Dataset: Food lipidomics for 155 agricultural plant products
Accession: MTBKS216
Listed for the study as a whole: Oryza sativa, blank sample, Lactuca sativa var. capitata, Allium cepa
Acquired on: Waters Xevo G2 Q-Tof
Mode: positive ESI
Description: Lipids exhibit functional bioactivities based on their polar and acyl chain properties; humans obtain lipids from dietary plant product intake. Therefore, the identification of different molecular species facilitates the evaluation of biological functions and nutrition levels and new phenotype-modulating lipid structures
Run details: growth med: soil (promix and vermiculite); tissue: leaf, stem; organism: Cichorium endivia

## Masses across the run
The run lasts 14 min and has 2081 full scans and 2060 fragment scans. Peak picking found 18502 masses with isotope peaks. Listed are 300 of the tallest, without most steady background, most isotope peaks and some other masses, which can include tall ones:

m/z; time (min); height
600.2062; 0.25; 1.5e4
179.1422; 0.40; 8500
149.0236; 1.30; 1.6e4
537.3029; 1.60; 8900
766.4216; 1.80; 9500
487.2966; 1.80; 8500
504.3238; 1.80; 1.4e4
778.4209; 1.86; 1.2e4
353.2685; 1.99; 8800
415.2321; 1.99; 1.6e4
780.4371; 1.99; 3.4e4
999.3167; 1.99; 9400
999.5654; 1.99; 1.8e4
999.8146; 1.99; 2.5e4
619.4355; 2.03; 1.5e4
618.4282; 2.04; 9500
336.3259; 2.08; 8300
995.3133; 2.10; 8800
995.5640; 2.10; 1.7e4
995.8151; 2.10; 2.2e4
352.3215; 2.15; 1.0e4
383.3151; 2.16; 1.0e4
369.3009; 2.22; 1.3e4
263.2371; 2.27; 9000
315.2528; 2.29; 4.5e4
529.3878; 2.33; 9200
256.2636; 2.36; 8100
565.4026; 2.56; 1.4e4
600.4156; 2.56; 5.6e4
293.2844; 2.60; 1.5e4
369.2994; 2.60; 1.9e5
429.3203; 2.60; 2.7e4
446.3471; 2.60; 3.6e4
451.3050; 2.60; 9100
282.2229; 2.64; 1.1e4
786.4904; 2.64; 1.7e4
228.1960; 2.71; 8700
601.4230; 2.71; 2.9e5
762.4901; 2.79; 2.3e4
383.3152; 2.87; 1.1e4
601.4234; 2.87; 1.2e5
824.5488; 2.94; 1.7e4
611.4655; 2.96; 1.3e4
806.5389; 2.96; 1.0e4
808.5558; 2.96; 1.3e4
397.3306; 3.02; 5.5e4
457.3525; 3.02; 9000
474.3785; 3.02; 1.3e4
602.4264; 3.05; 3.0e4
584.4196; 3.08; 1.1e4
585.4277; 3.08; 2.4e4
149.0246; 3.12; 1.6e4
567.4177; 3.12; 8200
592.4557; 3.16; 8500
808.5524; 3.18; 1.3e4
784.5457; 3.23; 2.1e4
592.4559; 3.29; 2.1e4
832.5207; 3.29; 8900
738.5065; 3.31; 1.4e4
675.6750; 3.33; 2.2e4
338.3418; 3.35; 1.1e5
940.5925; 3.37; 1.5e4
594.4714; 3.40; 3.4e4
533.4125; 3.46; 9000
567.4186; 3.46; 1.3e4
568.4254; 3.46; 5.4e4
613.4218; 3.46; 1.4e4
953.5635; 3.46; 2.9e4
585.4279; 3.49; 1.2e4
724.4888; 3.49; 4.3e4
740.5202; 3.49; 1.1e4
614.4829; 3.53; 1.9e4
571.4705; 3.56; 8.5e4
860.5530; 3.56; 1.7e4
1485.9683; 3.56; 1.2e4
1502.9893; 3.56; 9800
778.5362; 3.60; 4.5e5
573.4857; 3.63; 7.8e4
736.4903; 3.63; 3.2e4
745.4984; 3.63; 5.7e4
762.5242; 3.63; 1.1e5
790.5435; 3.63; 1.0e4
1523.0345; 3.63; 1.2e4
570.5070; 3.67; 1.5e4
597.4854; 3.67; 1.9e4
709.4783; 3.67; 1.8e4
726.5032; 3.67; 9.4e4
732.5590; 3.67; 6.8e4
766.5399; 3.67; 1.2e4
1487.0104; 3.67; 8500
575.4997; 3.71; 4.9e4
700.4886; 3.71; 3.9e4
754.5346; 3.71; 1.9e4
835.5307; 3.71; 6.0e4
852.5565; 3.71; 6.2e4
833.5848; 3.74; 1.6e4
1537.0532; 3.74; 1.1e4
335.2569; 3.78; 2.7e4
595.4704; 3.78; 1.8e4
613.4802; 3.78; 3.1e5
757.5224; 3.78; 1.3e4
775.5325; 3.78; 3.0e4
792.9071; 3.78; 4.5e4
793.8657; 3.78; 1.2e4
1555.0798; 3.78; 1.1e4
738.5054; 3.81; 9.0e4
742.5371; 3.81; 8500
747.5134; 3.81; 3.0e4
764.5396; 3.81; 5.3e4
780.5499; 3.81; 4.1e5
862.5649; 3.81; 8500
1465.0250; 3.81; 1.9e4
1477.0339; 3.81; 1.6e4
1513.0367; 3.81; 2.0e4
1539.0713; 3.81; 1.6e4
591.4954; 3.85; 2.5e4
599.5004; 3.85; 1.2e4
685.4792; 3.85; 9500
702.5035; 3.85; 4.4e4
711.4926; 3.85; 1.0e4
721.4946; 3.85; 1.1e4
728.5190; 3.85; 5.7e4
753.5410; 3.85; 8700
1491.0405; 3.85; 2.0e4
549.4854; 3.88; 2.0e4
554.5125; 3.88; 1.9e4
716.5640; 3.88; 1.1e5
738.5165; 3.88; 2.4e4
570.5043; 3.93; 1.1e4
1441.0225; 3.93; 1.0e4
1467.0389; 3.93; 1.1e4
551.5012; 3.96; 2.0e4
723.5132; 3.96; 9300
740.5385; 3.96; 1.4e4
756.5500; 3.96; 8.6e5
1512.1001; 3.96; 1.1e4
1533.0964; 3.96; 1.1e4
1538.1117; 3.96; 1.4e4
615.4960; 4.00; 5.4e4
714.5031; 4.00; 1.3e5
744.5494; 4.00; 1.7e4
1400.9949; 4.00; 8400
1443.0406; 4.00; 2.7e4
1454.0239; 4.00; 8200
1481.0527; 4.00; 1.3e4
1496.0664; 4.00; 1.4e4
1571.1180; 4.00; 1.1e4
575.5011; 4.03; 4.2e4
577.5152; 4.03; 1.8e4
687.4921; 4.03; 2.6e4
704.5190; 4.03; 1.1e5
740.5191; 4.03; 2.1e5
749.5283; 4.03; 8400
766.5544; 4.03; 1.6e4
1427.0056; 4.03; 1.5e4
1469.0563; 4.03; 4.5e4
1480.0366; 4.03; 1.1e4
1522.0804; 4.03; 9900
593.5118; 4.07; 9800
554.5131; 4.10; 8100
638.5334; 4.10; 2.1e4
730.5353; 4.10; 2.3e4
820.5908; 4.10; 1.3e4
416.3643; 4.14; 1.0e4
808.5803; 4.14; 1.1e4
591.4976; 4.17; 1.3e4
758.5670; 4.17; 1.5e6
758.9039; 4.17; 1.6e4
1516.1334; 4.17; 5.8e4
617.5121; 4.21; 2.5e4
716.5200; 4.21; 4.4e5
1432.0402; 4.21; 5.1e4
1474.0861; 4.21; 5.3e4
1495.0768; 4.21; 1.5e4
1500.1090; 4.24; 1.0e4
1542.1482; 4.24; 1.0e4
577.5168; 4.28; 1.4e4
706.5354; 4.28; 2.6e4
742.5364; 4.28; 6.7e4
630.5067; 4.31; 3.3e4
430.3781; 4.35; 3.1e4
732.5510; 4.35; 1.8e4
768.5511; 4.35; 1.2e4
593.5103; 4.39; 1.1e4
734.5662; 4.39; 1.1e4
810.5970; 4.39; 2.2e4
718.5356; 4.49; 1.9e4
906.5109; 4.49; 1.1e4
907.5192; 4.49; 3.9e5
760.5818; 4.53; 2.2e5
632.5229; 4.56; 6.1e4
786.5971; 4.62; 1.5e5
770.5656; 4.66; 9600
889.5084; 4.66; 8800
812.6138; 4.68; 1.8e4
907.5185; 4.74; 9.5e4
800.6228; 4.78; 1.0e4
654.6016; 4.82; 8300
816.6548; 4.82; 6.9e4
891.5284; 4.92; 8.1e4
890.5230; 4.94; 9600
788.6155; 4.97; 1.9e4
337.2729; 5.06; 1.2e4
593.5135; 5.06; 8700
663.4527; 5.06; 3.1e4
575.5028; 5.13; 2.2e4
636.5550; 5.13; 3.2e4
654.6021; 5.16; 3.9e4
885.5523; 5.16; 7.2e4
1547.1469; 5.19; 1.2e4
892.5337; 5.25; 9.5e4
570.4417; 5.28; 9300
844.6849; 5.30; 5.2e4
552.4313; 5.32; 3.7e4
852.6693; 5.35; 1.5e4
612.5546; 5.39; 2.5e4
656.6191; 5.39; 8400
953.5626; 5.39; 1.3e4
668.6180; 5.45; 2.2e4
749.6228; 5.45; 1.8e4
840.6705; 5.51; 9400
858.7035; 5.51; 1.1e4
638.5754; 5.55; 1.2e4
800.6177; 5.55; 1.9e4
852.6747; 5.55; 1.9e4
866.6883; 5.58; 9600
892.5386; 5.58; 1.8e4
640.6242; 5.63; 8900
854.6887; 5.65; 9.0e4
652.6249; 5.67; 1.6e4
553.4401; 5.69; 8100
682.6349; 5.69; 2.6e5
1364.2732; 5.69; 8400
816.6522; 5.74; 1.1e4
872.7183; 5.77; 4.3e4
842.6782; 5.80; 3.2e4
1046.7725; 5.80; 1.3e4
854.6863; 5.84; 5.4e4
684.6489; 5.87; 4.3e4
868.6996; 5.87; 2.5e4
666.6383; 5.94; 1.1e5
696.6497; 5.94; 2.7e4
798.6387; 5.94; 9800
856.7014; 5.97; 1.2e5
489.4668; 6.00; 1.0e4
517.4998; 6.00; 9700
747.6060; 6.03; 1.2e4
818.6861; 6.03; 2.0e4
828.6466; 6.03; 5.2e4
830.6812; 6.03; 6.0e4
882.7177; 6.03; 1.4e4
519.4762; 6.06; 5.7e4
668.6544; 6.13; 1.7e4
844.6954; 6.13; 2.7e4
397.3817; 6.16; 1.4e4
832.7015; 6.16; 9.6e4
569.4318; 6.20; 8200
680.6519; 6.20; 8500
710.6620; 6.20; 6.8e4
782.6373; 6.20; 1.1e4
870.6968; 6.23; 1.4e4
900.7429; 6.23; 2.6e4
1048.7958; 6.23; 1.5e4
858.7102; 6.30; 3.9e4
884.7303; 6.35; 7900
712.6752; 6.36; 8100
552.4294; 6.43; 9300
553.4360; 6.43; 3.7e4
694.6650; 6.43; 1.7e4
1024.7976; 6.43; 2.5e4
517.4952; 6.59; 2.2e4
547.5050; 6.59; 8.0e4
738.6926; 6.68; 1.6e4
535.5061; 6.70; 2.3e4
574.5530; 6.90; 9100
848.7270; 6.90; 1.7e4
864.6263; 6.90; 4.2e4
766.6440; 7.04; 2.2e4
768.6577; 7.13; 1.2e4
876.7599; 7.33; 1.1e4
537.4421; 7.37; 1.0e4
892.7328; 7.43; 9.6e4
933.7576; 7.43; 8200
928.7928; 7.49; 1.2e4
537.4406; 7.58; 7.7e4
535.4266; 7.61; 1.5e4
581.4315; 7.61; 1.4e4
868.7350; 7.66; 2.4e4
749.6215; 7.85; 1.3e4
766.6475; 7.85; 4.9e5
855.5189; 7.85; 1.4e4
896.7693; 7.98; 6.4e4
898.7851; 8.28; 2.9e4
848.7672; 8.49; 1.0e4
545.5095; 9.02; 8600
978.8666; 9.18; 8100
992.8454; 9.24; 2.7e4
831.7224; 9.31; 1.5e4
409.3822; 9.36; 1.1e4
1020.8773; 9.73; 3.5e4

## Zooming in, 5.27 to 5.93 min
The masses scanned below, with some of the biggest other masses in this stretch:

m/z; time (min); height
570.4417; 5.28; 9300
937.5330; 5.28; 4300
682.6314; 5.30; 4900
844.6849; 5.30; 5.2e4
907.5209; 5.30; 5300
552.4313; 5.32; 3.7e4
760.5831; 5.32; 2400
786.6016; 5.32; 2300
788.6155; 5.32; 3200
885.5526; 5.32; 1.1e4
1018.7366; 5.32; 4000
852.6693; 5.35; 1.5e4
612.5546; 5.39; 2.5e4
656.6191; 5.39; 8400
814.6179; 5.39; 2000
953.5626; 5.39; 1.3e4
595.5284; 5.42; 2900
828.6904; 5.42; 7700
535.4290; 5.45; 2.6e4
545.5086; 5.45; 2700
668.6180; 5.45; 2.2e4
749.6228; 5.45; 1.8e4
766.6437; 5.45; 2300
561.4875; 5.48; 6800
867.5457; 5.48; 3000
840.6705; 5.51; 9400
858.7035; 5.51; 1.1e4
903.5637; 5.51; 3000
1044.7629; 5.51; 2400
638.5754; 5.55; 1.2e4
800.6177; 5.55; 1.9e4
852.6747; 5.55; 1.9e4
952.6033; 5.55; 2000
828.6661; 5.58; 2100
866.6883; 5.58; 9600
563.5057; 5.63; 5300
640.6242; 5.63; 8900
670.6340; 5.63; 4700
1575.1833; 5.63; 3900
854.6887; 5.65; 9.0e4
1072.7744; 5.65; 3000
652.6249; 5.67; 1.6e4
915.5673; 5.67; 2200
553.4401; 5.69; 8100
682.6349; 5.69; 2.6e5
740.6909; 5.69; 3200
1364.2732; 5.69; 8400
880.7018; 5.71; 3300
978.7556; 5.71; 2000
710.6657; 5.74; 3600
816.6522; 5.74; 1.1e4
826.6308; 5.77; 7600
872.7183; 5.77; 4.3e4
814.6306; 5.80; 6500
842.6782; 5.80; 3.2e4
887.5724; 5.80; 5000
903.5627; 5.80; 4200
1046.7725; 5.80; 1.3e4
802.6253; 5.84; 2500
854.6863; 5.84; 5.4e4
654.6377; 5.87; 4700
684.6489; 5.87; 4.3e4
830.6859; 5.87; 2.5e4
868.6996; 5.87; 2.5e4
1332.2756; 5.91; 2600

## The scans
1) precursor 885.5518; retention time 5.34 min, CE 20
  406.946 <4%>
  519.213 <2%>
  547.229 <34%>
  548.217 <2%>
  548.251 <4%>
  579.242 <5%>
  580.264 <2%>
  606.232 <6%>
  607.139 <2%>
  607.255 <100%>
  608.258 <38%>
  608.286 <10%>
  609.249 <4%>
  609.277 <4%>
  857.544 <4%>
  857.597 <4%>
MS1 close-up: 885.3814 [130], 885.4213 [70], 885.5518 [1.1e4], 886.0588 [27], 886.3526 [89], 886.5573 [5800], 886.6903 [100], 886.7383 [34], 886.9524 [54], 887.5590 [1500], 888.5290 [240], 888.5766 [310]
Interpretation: Ion C55H73N4O6+, likely [M+H]+ of C55H72N4O6; structure open. Class: Tetrapyrroles and derivatives.
Peak assignments:
  607.255 C35H35N4O6+
  548.251 C34H34N3O4+

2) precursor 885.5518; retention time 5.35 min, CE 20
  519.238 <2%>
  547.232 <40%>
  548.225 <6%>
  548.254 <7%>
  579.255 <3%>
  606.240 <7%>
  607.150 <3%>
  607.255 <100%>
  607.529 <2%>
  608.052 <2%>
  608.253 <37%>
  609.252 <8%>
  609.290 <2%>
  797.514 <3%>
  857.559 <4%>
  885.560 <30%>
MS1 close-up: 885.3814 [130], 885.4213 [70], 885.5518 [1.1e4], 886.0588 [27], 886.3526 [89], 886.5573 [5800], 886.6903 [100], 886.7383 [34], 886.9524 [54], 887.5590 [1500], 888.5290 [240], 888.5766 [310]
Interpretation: Ion C55H73N4O6+, likely [M+H]+ of C55H72N4O6; structure open.
Peak assignments:
  885.560 C55H73N4O6+ precursor
  607.255 C35H35N4O6+
  548.254 C34H34N3O4+
  547.232 C33H31N4O4+

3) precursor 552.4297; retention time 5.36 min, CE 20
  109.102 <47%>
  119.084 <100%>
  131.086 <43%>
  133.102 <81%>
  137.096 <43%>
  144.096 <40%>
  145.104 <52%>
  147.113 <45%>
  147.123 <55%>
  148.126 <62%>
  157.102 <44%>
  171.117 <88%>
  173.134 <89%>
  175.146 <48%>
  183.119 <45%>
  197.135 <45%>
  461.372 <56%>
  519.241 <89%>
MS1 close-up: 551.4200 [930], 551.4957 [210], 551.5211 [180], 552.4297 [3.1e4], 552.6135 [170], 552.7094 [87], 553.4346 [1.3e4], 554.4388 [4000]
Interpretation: Mass differences fit C3H9NO2 to 461.372. Small ions: 109.102 C8H13+.

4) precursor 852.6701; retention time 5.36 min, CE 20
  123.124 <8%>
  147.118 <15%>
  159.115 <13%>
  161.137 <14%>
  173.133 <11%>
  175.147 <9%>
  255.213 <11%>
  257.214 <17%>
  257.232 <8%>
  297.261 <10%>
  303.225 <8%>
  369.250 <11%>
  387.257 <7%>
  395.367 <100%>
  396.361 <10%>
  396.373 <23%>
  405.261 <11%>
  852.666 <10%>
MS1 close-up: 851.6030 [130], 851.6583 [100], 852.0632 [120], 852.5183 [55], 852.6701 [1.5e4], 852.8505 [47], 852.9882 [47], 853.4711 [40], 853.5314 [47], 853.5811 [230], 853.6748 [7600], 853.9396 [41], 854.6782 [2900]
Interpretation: [M+NH4]+ of C53H86O7; probably 18:3-Glc-Stigmasterol, CCC=CCC=CCC=CCCCCCCCC(=O)OCC1OC(OC2CCC3(C)C(=CCC4C3CCC3(C)C(C(C)C=CC(CC)C(C)C)CCC43)C2)C(O)C(O)C1O or a near isomer. Class: Steroids and steroid derivatives.
Peak assignments:
  852.666 C53H90NO7+ precursor
  396.361 C28H46N+
  395.367 C29H47+
  297.261 C22H33+
  255.213 C19H27+
  175.147 C13H19+
  173.133 C13H17+
  159.115 C12H15+
  147.118 C11H15+
Ranked candidates for C53H86O7 [M+NH4]+:
  18:3-Glc-Stigmasterol, CCC=CCC=CCC=CCCCCCCCC(=O)OCC1OC(OC2CCC3(C)C(=CCC4C3CCC3(C)C(C(C)C=CC(CC)C(C)C)CCC43)C2)C(O)C(O)C1O 0.10
  not listed 0.90

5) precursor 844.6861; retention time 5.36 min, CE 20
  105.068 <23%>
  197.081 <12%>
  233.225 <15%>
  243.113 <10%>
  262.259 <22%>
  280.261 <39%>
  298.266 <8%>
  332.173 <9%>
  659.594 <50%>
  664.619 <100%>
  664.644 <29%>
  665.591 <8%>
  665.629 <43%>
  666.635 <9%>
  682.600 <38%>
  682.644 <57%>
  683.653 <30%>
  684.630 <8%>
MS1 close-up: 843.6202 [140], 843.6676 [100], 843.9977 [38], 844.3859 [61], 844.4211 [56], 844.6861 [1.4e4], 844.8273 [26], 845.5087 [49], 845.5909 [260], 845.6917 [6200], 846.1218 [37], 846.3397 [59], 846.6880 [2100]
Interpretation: Ion C48H94NO10+, likely [M+H]+ of C48H93NO10; structure open.
Peak assignments:
  684.630 C45H82NO3+
  683.653 C43H87O5+
  682.644 C46H84NO2+
  682.600 C41H80NO6+
  665.629 C46H81O2+
  665.591 C45H77O3+
  664.644 C46H82NO+
  664.619 C42H82NO4+
  332.173 C15H26NO7+
  280.261 C18H34NO+
  233.225 C17H29+
  197.081 C10H13O4+

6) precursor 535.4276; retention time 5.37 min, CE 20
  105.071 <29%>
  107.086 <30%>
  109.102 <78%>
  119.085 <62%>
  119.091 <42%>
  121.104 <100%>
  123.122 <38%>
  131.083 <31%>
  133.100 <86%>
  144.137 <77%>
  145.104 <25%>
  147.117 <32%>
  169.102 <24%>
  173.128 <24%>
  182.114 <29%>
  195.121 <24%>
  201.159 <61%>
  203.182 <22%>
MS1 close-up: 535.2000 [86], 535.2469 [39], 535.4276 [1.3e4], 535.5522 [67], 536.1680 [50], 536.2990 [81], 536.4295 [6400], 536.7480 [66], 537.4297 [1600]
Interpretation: Tentative composition C40H55+. This scan alone may not settle the call. Some main peaks are unassigned, so the spectrum may be mixed.

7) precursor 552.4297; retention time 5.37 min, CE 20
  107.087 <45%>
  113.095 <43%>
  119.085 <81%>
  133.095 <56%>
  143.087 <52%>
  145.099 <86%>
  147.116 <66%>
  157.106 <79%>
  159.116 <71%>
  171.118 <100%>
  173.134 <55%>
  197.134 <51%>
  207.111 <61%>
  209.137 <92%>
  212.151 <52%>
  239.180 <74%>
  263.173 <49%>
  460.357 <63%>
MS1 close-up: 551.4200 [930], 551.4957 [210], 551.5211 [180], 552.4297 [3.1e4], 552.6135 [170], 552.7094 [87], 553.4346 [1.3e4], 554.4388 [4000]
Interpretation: Small ions: 133.095 C5H13N2O2+, 107.087 C8H11+.

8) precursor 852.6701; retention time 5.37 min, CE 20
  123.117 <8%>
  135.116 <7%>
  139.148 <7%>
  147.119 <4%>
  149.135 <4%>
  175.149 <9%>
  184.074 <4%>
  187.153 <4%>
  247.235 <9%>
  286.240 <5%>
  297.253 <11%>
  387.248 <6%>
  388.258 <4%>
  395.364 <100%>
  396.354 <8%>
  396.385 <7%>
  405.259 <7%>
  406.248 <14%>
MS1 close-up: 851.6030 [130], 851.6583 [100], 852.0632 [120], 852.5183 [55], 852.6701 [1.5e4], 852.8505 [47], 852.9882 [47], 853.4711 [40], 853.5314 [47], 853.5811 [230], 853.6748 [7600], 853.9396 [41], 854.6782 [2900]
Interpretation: Ion C53H90NO7+, likely [M+NH4]+ of C53H86O7; structure open. Class: Steroids and steroid derivatives.
Peak assignments:
  396.385 C25H50NO2+
  395.364 C29H47+
  286.240 C16H32NO3+
  175.149 C13H19+
  147.119 C11H15+
  139.148 C10H19+
  135.116 C10H15+
  123.117 C9H15+
Ranked candidates for C53H86O7 [M+NH4]+:
  CCC=CCC=CCC=CCC=CCCCCC(=O)OCC1OC(OC2CCC3(C)C(=CCC4C3CCC3(C)C(C(C)CCC(CC)C(C)C)CCC43)C2)C(O)C(O)C1O 0.21
  18:3-Glc-Stigmasterol, CCC=CCC=CCC=CCCCCCCCC(=O)OCC1OC(OC2CCC3(C)C(=CCC4C3CCC3(C)C(C(C)C=CC(CC)C(C)C)CCC43)C2)C(O)C(O)C1O 0.05
  CCC=CCC=CCC=CCC=CCCCCCCC(=O)OCC1OC(OC2CCC3(C)C(=CCC4C3CCC3(C)C(C(C)CCCC(C)C)CCC43)C2)C(O)C(O)C1O 0.04
  not listed 0.70

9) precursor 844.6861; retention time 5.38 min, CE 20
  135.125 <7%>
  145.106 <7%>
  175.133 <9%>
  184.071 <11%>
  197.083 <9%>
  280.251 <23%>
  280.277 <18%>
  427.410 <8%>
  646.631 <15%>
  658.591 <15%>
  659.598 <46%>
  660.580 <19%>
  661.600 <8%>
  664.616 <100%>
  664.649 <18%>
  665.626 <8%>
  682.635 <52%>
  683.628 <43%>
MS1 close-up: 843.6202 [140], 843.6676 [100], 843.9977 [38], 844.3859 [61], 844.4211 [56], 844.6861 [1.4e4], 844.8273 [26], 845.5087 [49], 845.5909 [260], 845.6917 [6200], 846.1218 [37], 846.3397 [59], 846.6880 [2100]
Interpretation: Ion C48H94NO10+, likely [M+H]+ of C48H93NO10; structure open. Class: Sphingolipids.
Peak assignments:
  683.628 C46H83O3+
  682.635 C42H84NO5+
  665.626 C46H81O2+
  660.580 C38H78NO7+
  658.591 C39H80NO6+
  646.631 C46H80N+
  427.410 C27H55O3+
  197.083 C10H13O4+
  175.133 C9H19O3+

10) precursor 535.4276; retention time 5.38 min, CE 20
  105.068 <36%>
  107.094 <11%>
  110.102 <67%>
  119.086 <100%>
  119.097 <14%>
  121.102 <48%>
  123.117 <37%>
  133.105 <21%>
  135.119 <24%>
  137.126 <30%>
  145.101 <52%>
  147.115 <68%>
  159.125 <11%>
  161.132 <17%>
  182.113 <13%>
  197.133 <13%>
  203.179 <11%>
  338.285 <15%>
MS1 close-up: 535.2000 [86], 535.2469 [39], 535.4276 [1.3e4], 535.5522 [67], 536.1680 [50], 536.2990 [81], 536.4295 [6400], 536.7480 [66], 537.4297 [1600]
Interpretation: Tentative composition C40H55+. This scan alone may not settle the call.
Peak assignments:
  203.179 C15H23+
  197.133 C15H17+
  161.132 C12H17+
  147.115 C11H15+
  145.101 C11H13+
  123.117 C9H15+
  121.102 C9H13+
  119.086 C9H11+

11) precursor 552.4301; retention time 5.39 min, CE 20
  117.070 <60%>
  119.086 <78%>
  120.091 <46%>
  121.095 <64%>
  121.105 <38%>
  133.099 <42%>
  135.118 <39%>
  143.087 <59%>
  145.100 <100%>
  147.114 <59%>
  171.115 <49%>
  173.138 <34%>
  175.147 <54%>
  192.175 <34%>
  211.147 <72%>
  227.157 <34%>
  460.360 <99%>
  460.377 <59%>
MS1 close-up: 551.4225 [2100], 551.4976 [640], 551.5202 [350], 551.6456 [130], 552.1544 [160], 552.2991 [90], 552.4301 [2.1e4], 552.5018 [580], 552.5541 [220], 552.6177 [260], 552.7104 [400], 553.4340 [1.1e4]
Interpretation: Small ions: 135.118 C10H15+.

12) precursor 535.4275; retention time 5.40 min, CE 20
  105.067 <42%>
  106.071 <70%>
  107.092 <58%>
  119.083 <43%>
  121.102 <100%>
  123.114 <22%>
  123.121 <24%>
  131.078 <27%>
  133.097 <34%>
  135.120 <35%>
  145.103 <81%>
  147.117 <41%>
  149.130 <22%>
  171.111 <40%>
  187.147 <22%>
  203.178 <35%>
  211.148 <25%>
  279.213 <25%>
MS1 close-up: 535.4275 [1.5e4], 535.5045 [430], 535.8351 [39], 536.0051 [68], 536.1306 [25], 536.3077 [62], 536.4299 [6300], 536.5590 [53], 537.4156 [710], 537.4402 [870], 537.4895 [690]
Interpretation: Tentative composition C40H55+. This scan alone may not settle the call. Some main peaks are unassigned, so the spectrum may be mixed.

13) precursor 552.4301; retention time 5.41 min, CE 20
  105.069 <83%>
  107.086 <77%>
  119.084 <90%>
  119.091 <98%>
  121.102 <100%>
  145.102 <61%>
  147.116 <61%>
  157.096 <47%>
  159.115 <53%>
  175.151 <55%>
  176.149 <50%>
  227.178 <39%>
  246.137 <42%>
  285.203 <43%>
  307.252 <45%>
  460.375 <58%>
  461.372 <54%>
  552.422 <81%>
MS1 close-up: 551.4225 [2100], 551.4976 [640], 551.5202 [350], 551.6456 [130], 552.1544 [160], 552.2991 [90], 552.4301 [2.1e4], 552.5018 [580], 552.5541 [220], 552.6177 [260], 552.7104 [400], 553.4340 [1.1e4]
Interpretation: Mass differences fit C3H9NO2 to 461.372. Small ions: 121.102 C9H13+, 107.086 C8H11+.

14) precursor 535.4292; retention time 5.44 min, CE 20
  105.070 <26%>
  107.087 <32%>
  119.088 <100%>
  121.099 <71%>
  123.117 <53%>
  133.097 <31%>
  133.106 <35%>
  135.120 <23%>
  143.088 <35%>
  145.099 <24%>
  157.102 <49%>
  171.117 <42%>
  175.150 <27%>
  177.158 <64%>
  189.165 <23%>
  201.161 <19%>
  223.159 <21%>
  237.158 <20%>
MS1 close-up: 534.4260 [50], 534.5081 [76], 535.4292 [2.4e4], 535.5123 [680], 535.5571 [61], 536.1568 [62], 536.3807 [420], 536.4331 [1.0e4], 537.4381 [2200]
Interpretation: Tentative composition C40H55+. Some main peaks are unassigned, so the spectrum may be mixed.

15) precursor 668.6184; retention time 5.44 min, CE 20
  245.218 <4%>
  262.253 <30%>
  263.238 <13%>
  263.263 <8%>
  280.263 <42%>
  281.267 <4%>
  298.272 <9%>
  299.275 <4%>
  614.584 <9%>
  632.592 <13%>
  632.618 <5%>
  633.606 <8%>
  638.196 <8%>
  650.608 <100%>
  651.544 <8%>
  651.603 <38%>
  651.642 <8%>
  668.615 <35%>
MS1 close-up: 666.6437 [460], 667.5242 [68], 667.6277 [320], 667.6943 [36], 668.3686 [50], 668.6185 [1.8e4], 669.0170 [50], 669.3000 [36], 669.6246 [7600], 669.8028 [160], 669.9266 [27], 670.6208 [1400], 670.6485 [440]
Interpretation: Tentatively the lipid Cer 41:1;O4 (C41H81NO5, [M+H]+).
Peak assignments:
  668.615 C41H82NO5+ precursor
  650.608 C41H80NO4+
  632.592 C41H78NO3+
  614.584 C41H76NO2+
  298.272 C18H36NO2+
  280.263 C18H34NO+
  263.238 C18H31O+
  262.253 C18H32N+

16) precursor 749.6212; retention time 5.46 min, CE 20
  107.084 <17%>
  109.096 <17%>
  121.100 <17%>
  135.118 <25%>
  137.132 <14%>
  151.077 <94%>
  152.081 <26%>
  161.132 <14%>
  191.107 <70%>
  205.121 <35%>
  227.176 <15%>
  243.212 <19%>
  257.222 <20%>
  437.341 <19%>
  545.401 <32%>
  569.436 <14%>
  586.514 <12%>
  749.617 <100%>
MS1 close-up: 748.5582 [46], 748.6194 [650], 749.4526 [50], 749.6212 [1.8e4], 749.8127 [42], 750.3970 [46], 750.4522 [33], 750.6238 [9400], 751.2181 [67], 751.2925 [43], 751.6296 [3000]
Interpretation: Tentative composition C53H81O2+. This scan alone may not settle the call.
Peak assignments:
  749.617 C53H81O2+ precursor
  569.436 C40H57O2+
  437.341 C30H45O2+
  243.212 C18H27+
  205.121 C13H17O2+
  191.107 C12H15O2+
  161.132 C12H17+
  151.077 C9H11O2+
  137.132 C10H17+
  135.118 C10H15+
  121.100 C9H13+
  107.084 C8H11+
Ranked candidates for C53H80O2 [M+H]+:
  Plastoquinone, CC(C)=CCCC(C)=CCCC(C)=CCCC(C)=CCCC(C)=CCCC(C)=CCCC(C)=CCCC(C)=CCCC(C)=CCC1=CC(=O)C(C)=C(C)C1=O 0.31
  CC(C)=CCCC(C)=CCCC(C)=CCCC(C)=CCCC(C)=CCCC=C(C)CCC(C)=CCCC(C)=CCCC(C)=CCC1=CC(=O)C(C)=C(C)C1=O 0.06
  CC(C)=CCCC(C)=CCCC(C)=CCCC(C)=CCCC(C)=CCCC(C)=CCCC(C)=CCCC(C)=CCCC(C)=CCCC1=CC(=O)C=C(C)C1=O 0.04
  not listed 0.59

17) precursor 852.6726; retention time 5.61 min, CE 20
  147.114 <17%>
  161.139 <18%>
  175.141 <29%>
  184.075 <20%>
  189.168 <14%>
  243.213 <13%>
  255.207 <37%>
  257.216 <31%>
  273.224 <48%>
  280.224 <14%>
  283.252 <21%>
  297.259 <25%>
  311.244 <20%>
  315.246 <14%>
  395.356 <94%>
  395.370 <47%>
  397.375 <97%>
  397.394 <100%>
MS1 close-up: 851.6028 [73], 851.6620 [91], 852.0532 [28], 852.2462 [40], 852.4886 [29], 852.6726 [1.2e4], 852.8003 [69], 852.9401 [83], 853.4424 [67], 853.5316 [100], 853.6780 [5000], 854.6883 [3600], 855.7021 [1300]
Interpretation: Tentative composition C53H90NO7+. This scan alone may not settle the call.
Peak assignments:
  395.370 C29H47+
  297.259 C22H33+
  273.224 C19H29O+
  243.213 C18H27+
  184.075 C12H10NO+

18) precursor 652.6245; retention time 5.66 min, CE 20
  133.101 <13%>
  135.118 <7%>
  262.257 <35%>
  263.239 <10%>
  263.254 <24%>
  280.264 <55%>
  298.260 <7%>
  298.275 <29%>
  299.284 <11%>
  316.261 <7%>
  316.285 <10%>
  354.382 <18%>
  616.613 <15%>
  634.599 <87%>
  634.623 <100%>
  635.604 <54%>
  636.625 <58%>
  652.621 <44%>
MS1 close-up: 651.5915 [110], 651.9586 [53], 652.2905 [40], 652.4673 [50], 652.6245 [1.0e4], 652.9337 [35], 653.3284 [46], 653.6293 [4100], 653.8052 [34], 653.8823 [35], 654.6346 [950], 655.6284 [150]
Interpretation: Tentative composition C41H82NO4+.

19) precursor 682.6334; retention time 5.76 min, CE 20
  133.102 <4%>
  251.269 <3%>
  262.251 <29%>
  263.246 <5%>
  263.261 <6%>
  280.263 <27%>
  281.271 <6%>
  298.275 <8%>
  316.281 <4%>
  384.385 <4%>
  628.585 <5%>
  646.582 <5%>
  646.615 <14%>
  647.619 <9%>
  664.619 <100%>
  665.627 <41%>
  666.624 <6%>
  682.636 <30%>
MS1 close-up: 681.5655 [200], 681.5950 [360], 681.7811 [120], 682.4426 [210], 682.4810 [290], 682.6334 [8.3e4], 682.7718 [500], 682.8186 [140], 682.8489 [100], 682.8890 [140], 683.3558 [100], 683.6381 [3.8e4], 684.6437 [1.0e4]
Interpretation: Ion C42H84NO5+, likely [M+H]+ of C42H83NO5; structure open.
Peak assignments:
  682.636 C42H84NO5+ precursor
  664.619 C42H82NO4+
  646.615 C42H80NO3+
  628.585 C38H78NO5+
  298.275 C18H36NO2+
  280.263 C18H34NO+
  262.251 C18H32N+

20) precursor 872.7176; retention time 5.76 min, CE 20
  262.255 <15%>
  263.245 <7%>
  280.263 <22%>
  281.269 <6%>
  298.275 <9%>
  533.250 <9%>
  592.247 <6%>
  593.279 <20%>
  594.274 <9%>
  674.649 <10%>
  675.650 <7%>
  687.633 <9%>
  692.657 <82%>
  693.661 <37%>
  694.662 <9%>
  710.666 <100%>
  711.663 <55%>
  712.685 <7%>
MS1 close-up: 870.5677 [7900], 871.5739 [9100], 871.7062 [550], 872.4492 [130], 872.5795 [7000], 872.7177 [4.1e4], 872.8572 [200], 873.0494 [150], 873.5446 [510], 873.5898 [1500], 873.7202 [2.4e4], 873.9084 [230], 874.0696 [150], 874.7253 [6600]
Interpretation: Ion C50H98NO10+, likely [M+H]+ of C50H97NO10; structure open. Class: Sphingolipids.
Peak assignments:
  712.685 C44H90NO5+
  711.663 C48H87O3+
  710.666 C44H88NO5+
  692.657 C44H86NO4+
  674.649 C44H84NO3+
  298.275 C18H36NO2+
  280.263 C18H34NO+
  262.255 C18H32N+

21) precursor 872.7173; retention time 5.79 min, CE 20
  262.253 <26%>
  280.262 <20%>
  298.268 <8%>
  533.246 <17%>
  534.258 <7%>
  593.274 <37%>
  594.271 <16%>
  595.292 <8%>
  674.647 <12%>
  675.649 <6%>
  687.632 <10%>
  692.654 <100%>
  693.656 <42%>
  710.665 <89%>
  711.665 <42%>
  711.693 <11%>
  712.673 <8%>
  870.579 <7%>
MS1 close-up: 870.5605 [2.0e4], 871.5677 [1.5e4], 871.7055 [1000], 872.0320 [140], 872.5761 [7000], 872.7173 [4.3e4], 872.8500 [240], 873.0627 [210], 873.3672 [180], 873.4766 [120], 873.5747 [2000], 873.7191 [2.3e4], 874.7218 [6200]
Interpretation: Ion C50H98NO10+, likely [M+H]+ of C50H97NO10; structure open. Class: Sphingolipids.
Peak assignments:
  711.693 C45H91O5+
  711.665 C48H87O3+
  710.665 C44H88NO5+
  692.654 C44H86NO4+
  675.649 C48H83O+
  674.647 C44H84NO3+
  280.262 C18H34NO+
  262.253 C18H32N+

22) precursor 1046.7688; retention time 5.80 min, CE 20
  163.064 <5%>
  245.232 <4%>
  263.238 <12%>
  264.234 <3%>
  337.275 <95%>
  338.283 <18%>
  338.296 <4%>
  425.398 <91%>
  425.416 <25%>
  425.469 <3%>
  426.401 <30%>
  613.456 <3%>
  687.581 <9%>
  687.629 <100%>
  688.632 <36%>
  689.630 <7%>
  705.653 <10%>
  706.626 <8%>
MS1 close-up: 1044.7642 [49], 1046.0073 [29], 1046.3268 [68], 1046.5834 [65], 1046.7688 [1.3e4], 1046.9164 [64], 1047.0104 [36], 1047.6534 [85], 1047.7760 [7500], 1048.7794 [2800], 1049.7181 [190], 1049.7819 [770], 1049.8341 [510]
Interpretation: The fragments point to digalactosyldiacylglycerol: DGDG 18:2_24:0, C57H104O15, [M+NH4]+.
Peak assignments:
  706.626 C40H84NO8+
  689.630 C41H85O7+
  687.629 C45H83O4+
  687.581 C40H79O8+
  425.416 C31H53+
  425.398 C27H53O3+
  338.283 C24H36N+
  337.275 C21H37O3+
  263.238 C18H31O+

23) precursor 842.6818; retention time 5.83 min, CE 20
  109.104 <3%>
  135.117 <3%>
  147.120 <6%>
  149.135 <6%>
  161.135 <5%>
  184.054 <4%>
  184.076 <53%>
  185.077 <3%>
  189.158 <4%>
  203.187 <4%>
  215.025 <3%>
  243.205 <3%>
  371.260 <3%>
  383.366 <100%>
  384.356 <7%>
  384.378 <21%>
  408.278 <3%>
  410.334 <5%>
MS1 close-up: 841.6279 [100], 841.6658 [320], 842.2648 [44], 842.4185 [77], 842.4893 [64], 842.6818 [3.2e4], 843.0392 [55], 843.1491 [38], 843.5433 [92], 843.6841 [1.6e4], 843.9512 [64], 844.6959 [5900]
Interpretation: The ion is best explained as C52H92NO7+.
Peak assignments:
  383.366 C28H47+
  184.076 C12H10NO+

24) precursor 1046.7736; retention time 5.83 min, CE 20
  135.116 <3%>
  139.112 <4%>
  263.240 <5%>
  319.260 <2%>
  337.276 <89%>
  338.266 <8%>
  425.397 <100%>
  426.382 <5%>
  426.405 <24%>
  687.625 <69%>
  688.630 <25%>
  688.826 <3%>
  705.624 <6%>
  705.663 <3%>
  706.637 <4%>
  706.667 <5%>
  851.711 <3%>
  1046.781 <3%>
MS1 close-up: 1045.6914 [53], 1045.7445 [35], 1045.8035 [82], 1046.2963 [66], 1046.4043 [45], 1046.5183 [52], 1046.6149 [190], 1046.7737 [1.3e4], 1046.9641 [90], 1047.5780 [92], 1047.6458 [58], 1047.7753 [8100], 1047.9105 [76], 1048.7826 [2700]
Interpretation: Level 4: C57H108NO15+.
Peak assignments:
  1046.781 C57H108NO15+ precursor
  706.667 C45H88NO4+
  706.637 C44H84NO5+
  705.624 C41H85O8+
  687.625 C45H83O4+
  425.397 C27H53O3+
  338.266 C20H36NO3+
  139.112 C9H15O+

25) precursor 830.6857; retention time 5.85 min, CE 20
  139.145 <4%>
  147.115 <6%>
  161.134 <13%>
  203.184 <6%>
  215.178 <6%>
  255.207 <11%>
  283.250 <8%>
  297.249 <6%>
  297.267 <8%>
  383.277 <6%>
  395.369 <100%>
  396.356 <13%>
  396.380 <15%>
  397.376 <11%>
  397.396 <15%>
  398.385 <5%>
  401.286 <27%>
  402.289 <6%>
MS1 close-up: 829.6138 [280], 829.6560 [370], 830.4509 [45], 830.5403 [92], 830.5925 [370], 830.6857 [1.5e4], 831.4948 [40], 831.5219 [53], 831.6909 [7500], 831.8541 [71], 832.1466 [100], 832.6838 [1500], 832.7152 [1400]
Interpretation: Ion C51H92NO7+, likely [M+NH4]+ of C51H88O7; structure open. Class: Steroids and steroid derivatives.
Peak assignments:
  396.380 C25H50NO2+
  395.369 C29H47+
  215.178 C16H23+
  161.134 C12H17+

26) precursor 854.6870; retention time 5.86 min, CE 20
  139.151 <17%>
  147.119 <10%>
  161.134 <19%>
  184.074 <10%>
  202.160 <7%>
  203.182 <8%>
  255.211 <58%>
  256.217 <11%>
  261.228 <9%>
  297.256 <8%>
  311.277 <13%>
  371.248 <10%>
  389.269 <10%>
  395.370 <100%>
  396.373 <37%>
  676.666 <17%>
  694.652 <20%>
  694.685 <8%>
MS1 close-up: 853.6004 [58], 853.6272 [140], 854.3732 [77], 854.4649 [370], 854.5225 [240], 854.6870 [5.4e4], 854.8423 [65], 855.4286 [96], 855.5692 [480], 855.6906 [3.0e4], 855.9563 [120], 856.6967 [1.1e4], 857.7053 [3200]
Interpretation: The ion is C53H92NO7+.
Peak assignments:
  694.685 C48H88NO+
  694.652 C47H84NO2+
  676.666 C44H86NO3+
  395.370 C29H47+
  389.269 C24H37O4+
  311.277 C23H35+
  297.256 C22H33+
  255.211 C19H27+
  202.160 C14H20N+
  161.134 C12H17+

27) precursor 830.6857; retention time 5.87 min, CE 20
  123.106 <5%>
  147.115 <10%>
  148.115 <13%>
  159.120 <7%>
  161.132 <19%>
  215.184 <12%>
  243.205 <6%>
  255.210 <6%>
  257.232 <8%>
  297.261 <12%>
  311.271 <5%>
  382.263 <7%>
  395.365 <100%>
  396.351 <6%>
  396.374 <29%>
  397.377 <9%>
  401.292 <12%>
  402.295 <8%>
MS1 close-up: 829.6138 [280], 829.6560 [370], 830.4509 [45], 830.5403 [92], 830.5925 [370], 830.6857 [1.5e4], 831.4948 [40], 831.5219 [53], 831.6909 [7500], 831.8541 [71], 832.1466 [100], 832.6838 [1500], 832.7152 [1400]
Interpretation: Level 3: C51H88O7 | [M+NH4]+ | C1CC2(C)C(C(C)C=CC(CC)C(C)C)CCC2C2CC=C3CC(OC4OC(COC(=O)CCCCCCCCCCCCCCC)C(O)C(O)C4O)CCC3(C)C12 or isomer Chain isomers are possible. Compound class: Lipids and lipid-like molecules > Steroids and steroid derivatives.
Peak assignments:
  401.292 C22H41O6+
  395.365 C29H47+
  311.271 C23H35+
  297.261 C22H33+
  255.210 C19H27+
  161.132 C12H17+

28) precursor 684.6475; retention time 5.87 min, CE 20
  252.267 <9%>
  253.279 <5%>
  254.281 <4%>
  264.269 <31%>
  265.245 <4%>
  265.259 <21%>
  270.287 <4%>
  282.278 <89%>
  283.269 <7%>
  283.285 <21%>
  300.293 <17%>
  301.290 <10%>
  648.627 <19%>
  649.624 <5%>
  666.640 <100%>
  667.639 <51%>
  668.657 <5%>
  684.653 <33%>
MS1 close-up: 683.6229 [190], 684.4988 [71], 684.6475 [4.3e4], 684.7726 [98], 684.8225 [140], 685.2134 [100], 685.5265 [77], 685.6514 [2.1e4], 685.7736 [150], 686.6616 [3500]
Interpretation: Tentatively the lipid Cer 42:0;O4 (C42H85NO5, [M+H]+).
Peak assignments:
  684.653 C42H86NO5+ precursor
  666.640 C42H84NO4+
  648.627 C42H82NO3+
  301.290 C22H37+
  300.293 C18H38NO2+
  282.278 C18H36NO+
  264.269 C18H34N+
  252.267 C17H34N+

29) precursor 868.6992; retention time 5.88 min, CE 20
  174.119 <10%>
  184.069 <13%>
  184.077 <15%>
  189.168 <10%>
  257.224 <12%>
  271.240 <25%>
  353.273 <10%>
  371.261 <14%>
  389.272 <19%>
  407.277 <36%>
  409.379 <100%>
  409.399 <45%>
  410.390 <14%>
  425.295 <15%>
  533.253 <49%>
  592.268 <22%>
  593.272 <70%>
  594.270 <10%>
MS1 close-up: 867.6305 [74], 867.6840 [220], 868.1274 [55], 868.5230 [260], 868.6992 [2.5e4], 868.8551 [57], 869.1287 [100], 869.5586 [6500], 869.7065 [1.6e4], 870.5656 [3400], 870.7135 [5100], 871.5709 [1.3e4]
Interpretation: Tentative composition C54H94NO7+. This scan alone may not settle the call.
Peak assignments:
  409.379 C30H49+
  271.240 C20H31+
  257.224 C19H29+
  184.077 C12H10NO+
Ranked candidates for C54H90O7 [M+NH4]+:
  CCCCCC=CCC=CCCCCCCCCCC(=O)OCC1OC(OC2CCC3(C)C(=CCC4C3CCC3(C)C(C(C)C=CC(C)C(C)C)CCC43)C2)C(O)C(O)C1O 0.05
  CCCCCCC=CCC=CCCCCCCCC(=O)OCC1OC(OC2CCC3(C)C(=CCC4C3CCC3(C)C(C(C)C=CC(CC)C(C)C)CCC43)C2)C(O)C(O)C1O 0.04
  CCC=CCC=CCC=CCCCCCCCCCC(=O)OCC1OC(OC2CCC3(C)C(=CCC4C3CCC3(C)C(C(C)CCC(C)C(C)C)CCC43)C2)C(O)C(O)C1O 0.04
  not listed 0.87

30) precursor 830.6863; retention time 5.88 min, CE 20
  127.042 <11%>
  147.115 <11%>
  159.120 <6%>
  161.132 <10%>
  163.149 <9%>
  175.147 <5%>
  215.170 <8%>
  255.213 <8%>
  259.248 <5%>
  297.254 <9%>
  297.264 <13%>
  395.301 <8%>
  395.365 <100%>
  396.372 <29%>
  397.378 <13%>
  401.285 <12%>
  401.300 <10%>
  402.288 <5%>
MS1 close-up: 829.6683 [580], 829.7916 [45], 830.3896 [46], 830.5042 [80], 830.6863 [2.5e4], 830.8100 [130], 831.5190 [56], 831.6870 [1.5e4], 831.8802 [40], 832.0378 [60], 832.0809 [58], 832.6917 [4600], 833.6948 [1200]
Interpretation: [M+NH4]+ of C51H88O7; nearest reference CCCCCCCCCCCCCCCC(=O)OCC1OC(OC2CCC3(C)C(=CCC4C3CCC3(C)C(C(C)C=CC(CC)C(C)C)CCC43)C2)C(O)C(O)C1O, or a close isomer. Branching and double-bond position are not determined by this spectrum.
Peak assignments:
  397.378 C29H49+
  395.365 C29H47+
  297.254 C22H33+
  255.213 C19H27+
  175.147 C13H19+
  163.149 C12H19+
  161.132 C12H17+

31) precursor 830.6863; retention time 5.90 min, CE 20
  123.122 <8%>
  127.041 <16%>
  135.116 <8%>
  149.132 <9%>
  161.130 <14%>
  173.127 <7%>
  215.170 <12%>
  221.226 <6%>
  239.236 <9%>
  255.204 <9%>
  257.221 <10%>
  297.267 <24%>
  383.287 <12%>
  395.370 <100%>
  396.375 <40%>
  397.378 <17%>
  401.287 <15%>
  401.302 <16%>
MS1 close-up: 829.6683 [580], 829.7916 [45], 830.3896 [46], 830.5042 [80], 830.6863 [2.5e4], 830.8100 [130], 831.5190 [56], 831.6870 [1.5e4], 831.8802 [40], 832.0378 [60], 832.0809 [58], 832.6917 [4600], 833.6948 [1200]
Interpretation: The ion is C51H92NO7+. Class: Steroids and steroid derivatives.
Peak assignments:
  401.302 C26H41O3+
  395.370 C29H47+
  239.236 C16H31O+
  221.226 C16H29+
  149.132 C11H17+
  135.116 C10H15+
  127.041 C6H7O3+

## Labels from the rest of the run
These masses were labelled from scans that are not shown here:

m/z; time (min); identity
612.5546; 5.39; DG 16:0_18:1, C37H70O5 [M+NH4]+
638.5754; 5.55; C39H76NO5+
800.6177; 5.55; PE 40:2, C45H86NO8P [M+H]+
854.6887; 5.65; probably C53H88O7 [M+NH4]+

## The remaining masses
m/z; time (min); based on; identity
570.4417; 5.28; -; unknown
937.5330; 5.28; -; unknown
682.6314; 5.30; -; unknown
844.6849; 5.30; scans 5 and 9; probably C48H93NO10 [M+H]+
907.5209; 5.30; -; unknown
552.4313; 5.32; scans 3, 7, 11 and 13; unknown
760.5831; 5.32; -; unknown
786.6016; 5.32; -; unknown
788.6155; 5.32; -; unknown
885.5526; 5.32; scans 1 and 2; probably C55H72N4O6 [M+H]+
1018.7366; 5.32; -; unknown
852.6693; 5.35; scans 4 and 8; likely 18:3-Glc-Stigmasterol or an isomer, C53H86O7 [M+NH4]+
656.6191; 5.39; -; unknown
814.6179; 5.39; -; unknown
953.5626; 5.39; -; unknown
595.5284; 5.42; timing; probably [M+H]+ of the molecule that gives 612.5546 (DG 16:0_18:1)
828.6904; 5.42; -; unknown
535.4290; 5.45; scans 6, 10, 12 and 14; tentatively C40H55+ (the spectrum may be mixed)
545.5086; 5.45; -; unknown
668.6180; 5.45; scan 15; tentatively Cer 41:1;O4, C41H81NO5 [M+H]+
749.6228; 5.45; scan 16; tentatively C53H81O2+
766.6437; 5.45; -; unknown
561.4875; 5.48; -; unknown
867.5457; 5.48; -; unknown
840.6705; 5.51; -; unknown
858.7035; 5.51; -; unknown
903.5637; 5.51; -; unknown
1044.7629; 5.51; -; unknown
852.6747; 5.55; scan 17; tentatively C53H90NO7+
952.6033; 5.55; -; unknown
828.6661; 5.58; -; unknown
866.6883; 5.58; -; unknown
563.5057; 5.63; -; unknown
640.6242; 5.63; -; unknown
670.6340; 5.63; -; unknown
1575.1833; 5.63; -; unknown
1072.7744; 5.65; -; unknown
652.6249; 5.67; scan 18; tentatively C41H82NO4+
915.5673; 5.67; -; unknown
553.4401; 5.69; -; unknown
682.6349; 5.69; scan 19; probably C42H83NO5 [M+H]+
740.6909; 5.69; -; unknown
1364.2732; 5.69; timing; probably [2M+H]+ of the molecule that gives 682.6349 (C42H83NO5)
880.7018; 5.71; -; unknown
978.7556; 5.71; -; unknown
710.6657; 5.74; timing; probably an in-source fragment of the molecule that gives 872.7183 (C50H97NO10)
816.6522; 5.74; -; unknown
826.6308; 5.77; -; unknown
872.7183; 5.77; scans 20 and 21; probably C50H97NO10 [M+H]+
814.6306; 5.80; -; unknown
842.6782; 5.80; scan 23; C52H92NO7+
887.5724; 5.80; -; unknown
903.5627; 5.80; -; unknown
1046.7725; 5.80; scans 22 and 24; DGDG 18:2_24:0, C57H104O15 [M+NH4]+
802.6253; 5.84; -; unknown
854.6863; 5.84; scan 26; C53H92NO7+
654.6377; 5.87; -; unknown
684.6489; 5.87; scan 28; tentatively Cer 42:0;O4, C42H85NO5 [M+H]+
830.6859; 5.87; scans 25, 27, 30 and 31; tentatively CCCCCCCCCCCCCCCC(=O)OCC1OC(OC2CCC3(C)C(=CCC4C3CCC3(C)C(C(C)C=CC(CC)C(C)C)CCC43)C2)C(O)C(O)C1O or an isomer, C51H88O7 [M+NH4]+
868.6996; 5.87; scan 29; tentatively C54H94NO7+
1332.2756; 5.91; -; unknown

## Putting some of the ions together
- At 5.39 min, 2 masses probably come from one molecule, DG 16:0_18:1 (C37H70O5): 612.5546 [M+NH4]+ and 595.5284 [M+H]+.
- At 5.69 min, 2 masses probably come from one molecule, C42H83NO5: 682.6349 [M+H]+ and 1364.2732 [2M+H]+.
- At 5.77 min, 2 masses probably come from one molecule, C50H97NO10: 872.7183 [M+H]+ and 710.6657 fragment.